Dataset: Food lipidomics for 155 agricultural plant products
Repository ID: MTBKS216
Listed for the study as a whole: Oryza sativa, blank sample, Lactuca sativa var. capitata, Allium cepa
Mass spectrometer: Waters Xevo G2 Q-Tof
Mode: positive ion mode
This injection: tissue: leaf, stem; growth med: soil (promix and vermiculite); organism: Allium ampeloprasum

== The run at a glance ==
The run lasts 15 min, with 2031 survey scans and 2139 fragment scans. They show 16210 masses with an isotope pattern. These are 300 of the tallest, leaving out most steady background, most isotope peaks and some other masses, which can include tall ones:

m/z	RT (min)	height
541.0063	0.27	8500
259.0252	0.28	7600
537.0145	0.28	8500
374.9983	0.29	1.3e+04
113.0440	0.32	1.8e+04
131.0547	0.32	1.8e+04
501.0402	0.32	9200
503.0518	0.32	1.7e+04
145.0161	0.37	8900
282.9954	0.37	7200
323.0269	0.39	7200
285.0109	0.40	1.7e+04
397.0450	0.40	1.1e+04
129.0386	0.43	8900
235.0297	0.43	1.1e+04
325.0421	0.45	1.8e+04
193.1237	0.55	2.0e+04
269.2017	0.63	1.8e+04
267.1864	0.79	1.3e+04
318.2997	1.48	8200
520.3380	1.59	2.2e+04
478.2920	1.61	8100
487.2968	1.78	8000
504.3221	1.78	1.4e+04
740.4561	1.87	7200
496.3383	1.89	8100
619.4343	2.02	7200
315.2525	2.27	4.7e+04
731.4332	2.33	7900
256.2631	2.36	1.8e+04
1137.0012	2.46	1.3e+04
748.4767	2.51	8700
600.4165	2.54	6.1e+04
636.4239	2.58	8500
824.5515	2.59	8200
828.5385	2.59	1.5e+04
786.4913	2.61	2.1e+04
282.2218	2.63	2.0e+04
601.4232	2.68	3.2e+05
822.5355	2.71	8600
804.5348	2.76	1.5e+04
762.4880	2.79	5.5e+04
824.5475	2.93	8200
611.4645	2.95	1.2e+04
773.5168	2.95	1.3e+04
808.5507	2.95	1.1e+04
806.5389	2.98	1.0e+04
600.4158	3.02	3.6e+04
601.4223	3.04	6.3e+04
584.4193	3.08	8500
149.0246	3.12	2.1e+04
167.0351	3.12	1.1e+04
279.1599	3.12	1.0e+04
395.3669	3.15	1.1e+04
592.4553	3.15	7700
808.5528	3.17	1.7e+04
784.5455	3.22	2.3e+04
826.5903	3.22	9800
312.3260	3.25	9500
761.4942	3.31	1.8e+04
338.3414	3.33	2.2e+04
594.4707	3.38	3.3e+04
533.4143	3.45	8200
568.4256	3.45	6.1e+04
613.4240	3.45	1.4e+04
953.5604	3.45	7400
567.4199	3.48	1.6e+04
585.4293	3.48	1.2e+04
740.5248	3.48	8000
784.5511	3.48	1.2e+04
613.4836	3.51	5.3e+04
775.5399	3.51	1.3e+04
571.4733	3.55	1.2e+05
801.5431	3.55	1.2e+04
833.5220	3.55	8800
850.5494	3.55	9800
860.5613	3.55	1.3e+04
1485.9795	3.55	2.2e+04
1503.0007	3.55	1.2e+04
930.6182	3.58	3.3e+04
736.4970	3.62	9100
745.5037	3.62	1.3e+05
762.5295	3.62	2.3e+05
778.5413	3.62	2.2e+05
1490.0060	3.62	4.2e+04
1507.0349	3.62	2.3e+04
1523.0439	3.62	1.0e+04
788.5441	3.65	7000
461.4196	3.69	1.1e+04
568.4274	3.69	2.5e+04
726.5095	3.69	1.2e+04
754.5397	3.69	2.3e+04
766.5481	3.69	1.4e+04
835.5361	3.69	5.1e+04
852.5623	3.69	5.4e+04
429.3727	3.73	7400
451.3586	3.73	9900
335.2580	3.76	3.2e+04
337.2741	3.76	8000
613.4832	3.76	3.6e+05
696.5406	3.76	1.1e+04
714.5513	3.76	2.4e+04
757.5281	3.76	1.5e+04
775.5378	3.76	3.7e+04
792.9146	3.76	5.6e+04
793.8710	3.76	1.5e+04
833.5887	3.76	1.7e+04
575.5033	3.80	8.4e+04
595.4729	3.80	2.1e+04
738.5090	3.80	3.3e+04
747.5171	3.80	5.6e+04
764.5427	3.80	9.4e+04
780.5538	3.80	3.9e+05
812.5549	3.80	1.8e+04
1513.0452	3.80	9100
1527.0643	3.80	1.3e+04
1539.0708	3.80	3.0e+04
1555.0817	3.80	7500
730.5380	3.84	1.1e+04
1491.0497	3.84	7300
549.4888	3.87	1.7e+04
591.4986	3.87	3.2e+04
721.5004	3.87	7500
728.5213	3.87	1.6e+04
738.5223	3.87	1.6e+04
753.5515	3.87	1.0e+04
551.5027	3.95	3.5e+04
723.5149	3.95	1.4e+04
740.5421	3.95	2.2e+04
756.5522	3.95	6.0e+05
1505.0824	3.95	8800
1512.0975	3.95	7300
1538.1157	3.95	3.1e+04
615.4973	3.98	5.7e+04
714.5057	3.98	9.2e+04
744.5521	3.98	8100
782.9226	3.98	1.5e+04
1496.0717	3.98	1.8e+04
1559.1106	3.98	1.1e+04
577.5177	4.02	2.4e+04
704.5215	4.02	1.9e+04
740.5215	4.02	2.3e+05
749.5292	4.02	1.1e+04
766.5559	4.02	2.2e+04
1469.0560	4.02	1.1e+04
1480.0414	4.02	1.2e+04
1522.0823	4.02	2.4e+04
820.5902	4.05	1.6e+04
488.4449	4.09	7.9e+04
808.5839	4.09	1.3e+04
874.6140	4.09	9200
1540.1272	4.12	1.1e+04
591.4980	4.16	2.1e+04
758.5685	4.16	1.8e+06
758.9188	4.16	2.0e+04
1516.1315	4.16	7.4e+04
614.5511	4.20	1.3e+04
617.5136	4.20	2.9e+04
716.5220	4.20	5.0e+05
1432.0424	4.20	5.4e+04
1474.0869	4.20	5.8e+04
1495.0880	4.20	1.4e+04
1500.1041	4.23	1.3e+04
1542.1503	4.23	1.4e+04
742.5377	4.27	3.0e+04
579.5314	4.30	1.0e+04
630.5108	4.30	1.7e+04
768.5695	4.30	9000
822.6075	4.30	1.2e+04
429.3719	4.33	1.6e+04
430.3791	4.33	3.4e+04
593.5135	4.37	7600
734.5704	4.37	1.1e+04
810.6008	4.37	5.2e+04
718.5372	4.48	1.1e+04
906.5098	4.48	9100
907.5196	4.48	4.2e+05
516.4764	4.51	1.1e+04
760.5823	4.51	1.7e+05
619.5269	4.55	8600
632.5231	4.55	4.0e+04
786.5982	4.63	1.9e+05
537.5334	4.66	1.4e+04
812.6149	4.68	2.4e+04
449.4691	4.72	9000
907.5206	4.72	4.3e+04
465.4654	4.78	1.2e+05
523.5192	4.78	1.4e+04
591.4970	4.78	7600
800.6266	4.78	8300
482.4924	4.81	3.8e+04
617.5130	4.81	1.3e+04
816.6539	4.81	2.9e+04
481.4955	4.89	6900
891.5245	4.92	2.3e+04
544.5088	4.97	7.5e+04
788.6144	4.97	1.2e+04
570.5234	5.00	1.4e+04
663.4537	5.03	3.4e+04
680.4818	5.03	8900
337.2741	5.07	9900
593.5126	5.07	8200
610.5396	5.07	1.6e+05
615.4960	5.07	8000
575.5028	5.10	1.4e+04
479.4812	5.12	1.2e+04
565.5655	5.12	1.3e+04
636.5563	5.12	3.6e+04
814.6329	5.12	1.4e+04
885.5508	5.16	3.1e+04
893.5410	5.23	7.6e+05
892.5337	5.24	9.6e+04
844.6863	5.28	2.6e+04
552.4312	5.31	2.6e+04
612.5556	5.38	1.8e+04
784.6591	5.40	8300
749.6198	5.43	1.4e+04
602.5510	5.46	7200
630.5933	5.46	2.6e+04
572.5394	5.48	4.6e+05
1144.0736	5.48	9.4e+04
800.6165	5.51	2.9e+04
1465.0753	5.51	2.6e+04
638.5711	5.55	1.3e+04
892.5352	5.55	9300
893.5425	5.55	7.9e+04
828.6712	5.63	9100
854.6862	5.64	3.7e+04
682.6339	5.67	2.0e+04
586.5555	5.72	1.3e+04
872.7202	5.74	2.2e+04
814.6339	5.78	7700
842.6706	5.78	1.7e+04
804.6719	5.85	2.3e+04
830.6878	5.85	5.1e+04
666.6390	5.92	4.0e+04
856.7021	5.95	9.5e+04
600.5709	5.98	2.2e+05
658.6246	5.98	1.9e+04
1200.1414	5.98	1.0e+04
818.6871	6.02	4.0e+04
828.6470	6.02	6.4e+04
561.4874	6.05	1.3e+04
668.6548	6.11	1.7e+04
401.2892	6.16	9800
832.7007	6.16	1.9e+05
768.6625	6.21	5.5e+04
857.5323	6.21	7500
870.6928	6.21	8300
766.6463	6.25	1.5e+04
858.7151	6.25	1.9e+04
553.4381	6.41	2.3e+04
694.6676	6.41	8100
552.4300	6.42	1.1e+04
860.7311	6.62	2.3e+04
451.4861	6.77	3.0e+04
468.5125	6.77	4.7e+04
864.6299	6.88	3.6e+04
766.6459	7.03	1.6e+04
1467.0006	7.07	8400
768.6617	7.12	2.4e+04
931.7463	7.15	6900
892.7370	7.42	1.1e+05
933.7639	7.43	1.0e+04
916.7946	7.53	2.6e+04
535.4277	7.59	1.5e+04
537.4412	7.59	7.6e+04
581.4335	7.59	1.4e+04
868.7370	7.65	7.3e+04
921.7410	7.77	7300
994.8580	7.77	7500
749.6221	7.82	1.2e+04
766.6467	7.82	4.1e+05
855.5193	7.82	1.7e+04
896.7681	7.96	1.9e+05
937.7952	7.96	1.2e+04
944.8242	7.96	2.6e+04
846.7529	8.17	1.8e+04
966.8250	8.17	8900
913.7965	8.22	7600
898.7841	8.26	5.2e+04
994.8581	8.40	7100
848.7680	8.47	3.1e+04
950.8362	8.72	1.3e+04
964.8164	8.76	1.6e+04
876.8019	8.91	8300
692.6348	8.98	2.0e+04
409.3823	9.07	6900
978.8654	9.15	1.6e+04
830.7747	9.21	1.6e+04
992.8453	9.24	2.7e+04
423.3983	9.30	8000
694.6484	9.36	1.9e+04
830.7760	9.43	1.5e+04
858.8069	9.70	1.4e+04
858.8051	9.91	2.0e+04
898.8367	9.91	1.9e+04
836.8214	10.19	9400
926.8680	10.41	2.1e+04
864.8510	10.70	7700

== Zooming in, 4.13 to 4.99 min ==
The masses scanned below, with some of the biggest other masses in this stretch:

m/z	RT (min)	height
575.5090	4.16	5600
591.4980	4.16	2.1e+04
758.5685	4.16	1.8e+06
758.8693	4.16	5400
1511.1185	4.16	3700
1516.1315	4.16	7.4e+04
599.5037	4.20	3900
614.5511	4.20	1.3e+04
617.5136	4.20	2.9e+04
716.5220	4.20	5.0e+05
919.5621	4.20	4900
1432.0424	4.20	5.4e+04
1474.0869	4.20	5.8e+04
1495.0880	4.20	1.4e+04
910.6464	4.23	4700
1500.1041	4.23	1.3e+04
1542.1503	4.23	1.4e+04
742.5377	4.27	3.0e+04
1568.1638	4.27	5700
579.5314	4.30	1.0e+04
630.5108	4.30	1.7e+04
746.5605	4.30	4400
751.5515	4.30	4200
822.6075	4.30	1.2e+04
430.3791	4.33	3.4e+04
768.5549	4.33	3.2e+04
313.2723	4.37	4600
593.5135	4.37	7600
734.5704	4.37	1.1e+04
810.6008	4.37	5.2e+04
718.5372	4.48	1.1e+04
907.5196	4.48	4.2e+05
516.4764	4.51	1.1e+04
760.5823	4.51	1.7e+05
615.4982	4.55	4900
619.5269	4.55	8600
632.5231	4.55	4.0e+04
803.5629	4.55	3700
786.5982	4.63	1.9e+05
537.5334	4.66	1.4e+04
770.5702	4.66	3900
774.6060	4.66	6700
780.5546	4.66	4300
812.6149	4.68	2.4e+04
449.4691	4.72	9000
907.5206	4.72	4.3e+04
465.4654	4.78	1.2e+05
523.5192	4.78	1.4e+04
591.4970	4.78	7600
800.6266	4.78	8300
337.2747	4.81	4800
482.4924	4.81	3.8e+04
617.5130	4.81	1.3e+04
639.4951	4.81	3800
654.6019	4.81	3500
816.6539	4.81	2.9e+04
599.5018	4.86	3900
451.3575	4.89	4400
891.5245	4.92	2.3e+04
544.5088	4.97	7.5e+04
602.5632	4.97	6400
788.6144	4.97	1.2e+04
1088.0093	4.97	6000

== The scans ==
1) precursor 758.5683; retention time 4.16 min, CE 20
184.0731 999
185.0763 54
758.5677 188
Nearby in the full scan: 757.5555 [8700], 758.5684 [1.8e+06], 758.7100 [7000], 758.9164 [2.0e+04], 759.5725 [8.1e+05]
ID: Fragments are those of a phosphatidylcholine. Mass fits PC 34:2, C42H80NO8P, as [M+H]+.
Peaks: 184.0731: C5H15NO4P+ | 758.5677: C42H81NO8P+ precursor

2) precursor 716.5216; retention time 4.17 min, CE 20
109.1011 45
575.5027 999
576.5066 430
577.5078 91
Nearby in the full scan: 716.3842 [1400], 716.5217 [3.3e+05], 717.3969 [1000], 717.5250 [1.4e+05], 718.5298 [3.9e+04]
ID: Level 3: PE 34:2 | C39H74NO8P | [M+H]+.
Peaks: 109.1011: C8H13+ | 575.5027: C37H67O4+

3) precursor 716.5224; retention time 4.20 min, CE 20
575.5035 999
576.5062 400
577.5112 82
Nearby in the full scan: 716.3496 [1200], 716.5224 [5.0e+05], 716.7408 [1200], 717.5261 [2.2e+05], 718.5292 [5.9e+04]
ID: phosphatidylethanolamine; PE 34:2; C39H74NO8P; [M+H]+. Sum composition; the individual chains are not resolved.
Peaks: 575.5035: C37H67O4+

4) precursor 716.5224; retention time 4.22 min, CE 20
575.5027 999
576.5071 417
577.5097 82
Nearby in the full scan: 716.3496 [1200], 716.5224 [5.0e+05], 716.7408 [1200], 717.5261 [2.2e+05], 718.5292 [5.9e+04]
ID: PE 34:2, C39H74NO8P, [M+H]+; phosphatidylethanolamine by its class-specific fragments.
Peaks: 575.5027: C37H67O4+

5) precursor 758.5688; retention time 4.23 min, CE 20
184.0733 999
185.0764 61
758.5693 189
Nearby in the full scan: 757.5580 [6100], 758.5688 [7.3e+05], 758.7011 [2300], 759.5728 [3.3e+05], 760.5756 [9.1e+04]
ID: Ion C42H81NO8P+, likely [M+H]+ of C42H80NO8P; structure open. Class: Glycerophospholipids.
Peaks: 184.0733: C5H15NO4P+ | 758.5693: C42H81NO8P+ precursor

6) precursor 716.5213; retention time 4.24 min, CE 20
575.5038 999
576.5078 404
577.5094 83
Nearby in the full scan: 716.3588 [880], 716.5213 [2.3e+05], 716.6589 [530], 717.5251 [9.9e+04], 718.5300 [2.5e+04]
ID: Level 3: PE 34:2 | C39H74NO8P | [M+H]+. Sum composition; the individual chains are not resolved.
Peaks: 575.5038: C37H67O4+

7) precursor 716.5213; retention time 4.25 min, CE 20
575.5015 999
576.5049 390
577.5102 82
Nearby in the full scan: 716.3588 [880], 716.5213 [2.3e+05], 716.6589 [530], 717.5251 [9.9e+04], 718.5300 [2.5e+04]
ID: Lipid: PE 34:2 (C39H74NO8P, [M+H]+).
Peaks: 575.5015: C37H67O4+

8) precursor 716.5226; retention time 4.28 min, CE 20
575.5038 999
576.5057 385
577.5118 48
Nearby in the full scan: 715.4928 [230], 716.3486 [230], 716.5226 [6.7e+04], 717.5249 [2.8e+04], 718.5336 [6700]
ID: PE 34:2, C39H74NO8P, [M+H]+; phosphatidylethanolamine by its class-specific fragments.
Peaks: 575.5038: C37H67O4+

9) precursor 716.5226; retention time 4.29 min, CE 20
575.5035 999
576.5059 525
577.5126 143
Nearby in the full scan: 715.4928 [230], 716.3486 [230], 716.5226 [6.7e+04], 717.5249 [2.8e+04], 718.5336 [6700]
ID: PE 34:2, C39H74NO8P, [M+H]+; phosphatidylethanolamine by its class-specific fragments.
Peaks: 575.5035: C37H67O4+

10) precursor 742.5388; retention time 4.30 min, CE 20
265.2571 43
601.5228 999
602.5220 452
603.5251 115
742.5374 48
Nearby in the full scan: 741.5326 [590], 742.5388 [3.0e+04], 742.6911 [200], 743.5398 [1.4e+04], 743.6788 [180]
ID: [M+H]+ of PE 36:3, C41H76NO8P (rule-based lipid annotation).

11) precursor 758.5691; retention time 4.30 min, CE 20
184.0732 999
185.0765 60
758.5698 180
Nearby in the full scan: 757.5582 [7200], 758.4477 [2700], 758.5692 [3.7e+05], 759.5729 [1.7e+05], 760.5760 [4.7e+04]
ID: Ion C42H81NO8P+, likely [M+H]+ of C42H80NO8P; structure open. Class: Glycerophospholipids.
Peaks: 184.0732: C5H15NO4P+ | 758.5698: C42H81NO8P+ precursor

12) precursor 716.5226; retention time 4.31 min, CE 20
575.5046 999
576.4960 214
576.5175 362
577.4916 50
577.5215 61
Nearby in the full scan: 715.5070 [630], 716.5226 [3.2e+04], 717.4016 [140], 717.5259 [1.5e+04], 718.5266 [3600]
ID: Fragments are those of a phosphatidylethanolamine. Mass fits PE 34:2, C39H74NO8P, as [M+H]+.
Peaks: 575.5046: C37H67O4+

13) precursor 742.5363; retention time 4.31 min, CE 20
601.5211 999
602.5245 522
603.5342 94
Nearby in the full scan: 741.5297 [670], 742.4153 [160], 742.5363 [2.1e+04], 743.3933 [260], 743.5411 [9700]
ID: phosphatidylethanolamine; PE 36:3; C41H76NO8P; [M+H]+. Sum composition; the individual chains are not resolved.
Peaks: 601.5211: C39H69O4+ | 602.5245: C35H73NO4P+ | 603.5342: C39H71O4+

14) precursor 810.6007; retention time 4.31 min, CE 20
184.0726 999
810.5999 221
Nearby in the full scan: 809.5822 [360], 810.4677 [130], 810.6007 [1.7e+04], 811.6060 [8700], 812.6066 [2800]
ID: Ion C46H85NO8P+, likely [M+H]+ of C46H84NO8P; structure open. Class: Glycerophospholipids.
Peaks: 184.0726: C5H15NO4P+ | 810.5999: C46H85NO8P+ precursor

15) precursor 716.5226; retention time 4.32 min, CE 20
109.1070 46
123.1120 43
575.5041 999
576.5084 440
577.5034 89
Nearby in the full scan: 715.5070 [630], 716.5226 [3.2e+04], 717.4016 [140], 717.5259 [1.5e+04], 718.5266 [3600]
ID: Level 3: PE 34:2 | C39H74NO8P | [M+H]+.
Peaks: 575.5041: C37H67O4+

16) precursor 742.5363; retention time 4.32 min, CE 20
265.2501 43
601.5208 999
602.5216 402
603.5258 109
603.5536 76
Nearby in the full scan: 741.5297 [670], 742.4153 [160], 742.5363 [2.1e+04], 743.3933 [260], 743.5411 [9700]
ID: Fragments are those of a phosphatidylethanolamine. Mass fits PE 36:3, C41H76NO8P, as [M+H]+.
Peaks: 601.5208: C39H69O4+

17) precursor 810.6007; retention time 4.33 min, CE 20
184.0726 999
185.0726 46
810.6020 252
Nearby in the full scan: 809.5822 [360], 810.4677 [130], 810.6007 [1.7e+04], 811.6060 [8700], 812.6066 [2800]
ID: Ion C46H85NO8P+, likely [M+H]+ of C46H84NO8P; structure open. Class: Glycerophospholipids.
Peaks: 184.0726: C5H15NO4P+ | 810.6020: C46H85NO8P+ precursor

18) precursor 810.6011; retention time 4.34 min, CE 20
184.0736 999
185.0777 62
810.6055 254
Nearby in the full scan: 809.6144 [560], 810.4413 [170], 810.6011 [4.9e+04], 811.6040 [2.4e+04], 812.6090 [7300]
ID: Ion C46H85NO8P+, likely [M+H]+ of C46H84NO8P; structure open. Class: Glycerophospholipids.
Peaks: 184.0736: C5H15NO4P+ | 810.6055: C46H85NO8P+ precursor

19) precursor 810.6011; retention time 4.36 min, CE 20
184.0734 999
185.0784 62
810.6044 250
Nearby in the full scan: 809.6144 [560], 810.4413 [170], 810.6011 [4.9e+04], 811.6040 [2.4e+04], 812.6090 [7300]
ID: Ion C46H85NO8P+, likely [M+H]+ of C46H84NO8P; structure open. Class: Glycerophospholipids.
Peaks: 184.0734: C5H15NO4P+ | 810.6044: C46H85NO8P+ precursor

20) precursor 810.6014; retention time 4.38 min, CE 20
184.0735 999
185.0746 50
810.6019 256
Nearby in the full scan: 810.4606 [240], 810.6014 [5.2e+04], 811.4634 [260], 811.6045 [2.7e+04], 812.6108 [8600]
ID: Ion C46H85NO8P+, likely [M+H]+ of C46H84NO8P; structure open. Class: Glycerophospholipids.
Peaks: 184.0735: C5H15NO4P+ | 810.6019: C46H85NO8P+ precursor

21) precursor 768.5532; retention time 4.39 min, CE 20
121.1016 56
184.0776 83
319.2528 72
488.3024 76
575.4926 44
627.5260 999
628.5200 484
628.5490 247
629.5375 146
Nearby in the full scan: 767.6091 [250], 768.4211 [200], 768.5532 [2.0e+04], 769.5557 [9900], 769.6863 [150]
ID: Composition C43H79NO8P+; not identified further. Class: Glycerophospholipids.
Peaks: 121.1016: C9H13+

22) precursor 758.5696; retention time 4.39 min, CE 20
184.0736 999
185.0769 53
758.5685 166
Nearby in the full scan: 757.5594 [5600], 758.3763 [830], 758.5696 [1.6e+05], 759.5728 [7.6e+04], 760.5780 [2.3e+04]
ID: Ion C42H81NO8P+, likely [M+H]+ of C42H80NO8P; structure open. Class: Glycerophospholipids.
Peaks: 184.0736: C5H15NO4P+ | 758.5685: C42H81NO8P+ precursor

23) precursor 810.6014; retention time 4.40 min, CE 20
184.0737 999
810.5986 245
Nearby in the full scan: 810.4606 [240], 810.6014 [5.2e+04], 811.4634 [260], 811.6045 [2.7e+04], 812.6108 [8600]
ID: Fragments are those of a phosphatidylcholine. Mass fits PC 38:4, C46H84NO8P, as [M+H]+.
Peaks: 184.0737: C5H15NO4P+ | 810.5986: C46H85NO8P+ precursor

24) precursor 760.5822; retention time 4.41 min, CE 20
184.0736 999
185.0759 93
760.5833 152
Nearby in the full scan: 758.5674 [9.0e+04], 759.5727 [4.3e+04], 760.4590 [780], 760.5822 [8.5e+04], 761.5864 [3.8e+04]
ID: Ion C42H83NO8P+, likely [M+H]+ of C42H82NO8P; structure open. Class: Glycerophospholipids.
Peaks: 184.0736: C5H15NO4P+ | 760.5833: C42H83NO8P+ precursor

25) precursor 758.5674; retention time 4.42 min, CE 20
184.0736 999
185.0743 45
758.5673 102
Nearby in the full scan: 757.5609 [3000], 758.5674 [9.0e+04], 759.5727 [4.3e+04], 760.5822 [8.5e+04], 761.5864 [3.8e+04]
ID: Ion C42H81NO8P+, likely [M+H]+ of C42H80NO8P; structure open. Class: Glycerophospholipids.
Peaks: 184.0736: C5H15NO4P+ | 758.5673: C42H81NO8P+ precursor

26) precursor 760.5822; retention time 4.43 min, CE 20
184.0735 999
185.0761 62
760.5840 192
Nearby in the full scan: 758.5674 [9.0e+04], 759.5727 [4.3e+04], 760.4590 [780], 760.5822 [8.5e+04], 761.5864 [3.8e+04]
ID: Ion C42H83NO8P+, likely [M+H]+ of C42H82NO8P; structure open. Class: Glycerophospholipids.
Peaks: 184.0735: C5H15NO4P+ | 760.5840: C42H83NO8P+ precursor

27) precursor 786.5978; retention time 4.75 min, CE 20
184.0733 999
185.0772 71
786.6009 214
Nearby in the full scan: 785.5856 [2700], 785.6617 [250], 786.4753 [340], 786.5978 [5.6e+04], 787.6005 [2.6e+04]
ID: Composition C44H85NO8P+; not identified further. Class: Glycerophospholipids. A better scan would help confirm this.
Peaks: 184.0733: C5H15NO4P+ | 786.6009: C44H85NO8P+ precursor

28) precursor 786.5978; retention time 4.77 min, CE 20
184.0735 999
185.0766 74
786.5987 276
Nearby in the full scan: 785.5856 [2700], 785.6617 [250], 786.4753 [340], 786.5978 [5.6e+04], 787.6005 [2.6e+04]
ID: Composition C44H85NO8P+; not identified further. Class: Glycerophospholipids. A better scan would help confirm this.
Peaks: 184.0735: C5H15NO4P+ | 786.5987: C44H85NO8P+ precursor

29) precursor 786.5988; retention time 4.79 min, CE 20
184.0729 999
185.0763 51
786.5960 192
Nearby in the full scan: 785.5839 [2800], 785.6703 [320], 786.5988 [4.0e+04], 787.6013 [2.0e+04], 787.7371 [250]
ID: Composition C44H85NO8P+; not identified further. Class: Glycerophospholipids. A better scan would help confirm this.
Peaks: 184.0729: C5H15NO4P+ | 786.5960: C44H85NO8P+ precursor

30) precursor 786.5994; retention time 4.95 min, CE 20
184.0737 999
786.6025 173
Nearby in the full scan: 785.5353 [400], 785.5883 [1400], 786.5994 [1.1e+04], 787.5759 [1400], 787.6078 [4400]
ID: Composition C44H85NO8P+; not identified further. Class: Glycerophospholipids.
Peaks: 184.0737: C5H15NO4P+ | 786.6025: C44H85NO8P+ precursor

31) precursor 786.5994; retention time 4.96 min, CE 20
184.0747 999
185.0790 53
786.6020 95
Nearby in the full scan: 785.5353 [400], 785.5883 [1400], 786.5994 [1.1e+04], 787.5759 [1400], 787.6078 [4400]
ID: Composition C44H85NO8P+; not identified further. Class: Glycerophospholipids.
Peaks: 184.0747: C12H10NO+ | 786.6020: C44H85NO8P+ precursor

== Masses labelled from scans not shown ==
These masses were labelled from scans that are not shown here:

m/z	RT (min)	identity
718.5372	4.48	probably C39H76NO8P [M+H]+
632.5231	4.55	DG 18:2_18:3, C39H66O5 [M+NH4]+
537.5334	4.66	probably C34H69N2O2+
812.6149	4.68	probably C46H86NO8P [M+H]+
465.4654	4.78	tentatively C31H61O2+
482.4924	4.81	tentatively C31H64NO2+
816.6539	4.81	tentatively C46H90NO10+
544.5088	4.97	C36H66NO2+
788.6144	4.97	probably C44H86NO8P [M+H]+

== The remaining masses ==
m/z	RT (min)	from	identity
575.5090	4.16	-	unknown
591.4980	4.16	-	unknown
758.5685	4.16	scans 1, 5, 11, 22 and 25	PC 34:2, C42H80NO8P [M+H]+
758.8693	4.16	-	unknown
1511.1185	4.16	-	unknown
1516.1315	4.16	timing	probably [2M+H]+ of the molecule that gives 758.5685 (PC 34:2)
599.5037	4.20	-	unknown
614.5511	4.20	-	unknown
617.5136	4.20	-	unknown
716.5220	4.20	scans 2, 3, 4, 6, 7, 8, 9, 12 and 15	PE 34:2, C39H74NO8P [M+H]+
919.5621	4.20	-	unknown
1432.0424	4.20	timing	probably [2M+H]+ of the molecule that gives 716.5220 (PE 34:2)
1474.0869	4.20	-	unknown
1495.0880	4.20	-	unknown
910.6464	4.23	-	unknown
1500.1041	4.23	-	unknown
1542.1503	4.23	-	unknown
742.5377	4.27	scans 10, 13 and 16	PE 36:3, C41H76NO8P [M+H]+
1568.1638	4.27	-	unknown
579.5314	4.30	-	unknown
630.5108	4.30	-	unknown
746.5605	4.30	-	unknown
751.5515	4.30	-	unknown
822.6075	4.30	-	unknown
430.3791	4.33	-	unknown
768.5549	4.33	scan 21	C43H79NO8P+
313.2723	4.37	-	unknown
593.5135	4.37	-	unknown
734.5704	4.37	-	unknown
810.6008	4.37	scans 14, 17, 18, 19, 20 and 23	PC 38:4, C46H84NO8P [M+H]+
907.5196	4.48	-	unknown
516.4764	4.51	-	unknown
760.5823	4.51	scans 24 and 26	probably C42H82NO8P [M+H]+
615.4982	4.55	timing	probably [M+H]+ of the molecule that gives 632.5231 (DG 18:2_18:3)
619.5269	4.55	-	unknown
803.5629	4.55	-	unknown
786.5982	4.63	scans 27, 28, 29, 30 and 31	probably C44H85NO8P+
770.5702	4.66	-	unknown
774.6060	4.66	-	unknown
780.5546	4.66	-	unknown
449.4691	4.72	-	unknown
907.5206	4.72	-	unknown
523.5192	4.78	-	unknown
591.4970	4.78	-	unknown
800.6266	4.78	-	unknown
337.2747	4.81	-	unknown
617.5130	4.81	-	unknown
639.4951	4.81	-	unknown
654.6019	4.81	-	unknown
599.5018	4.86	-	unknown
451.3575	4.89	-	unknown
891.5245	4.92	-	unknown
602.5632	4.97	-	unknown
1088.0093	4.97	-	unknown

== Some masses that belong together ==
- At 4.16 min, 2 masses probably come from one molecule, PC 34:2 (C42H80NO8P): 758.5685 [M+H]+ and 1516.1315 [2M+H]+.
- At 4.20 min, 2 masses probably come from one molecule, PE 34:2 (C39H74NO8P): 716.5220 [M+H]+ and 1432.0424 [2M+H]+.
- At 4.55 min, 2 masses probably come from one molecule, DG 18:2_18:3 (C39H66O5): 632.5231 [M+NH4]+ and 615.4982 [M+H]+.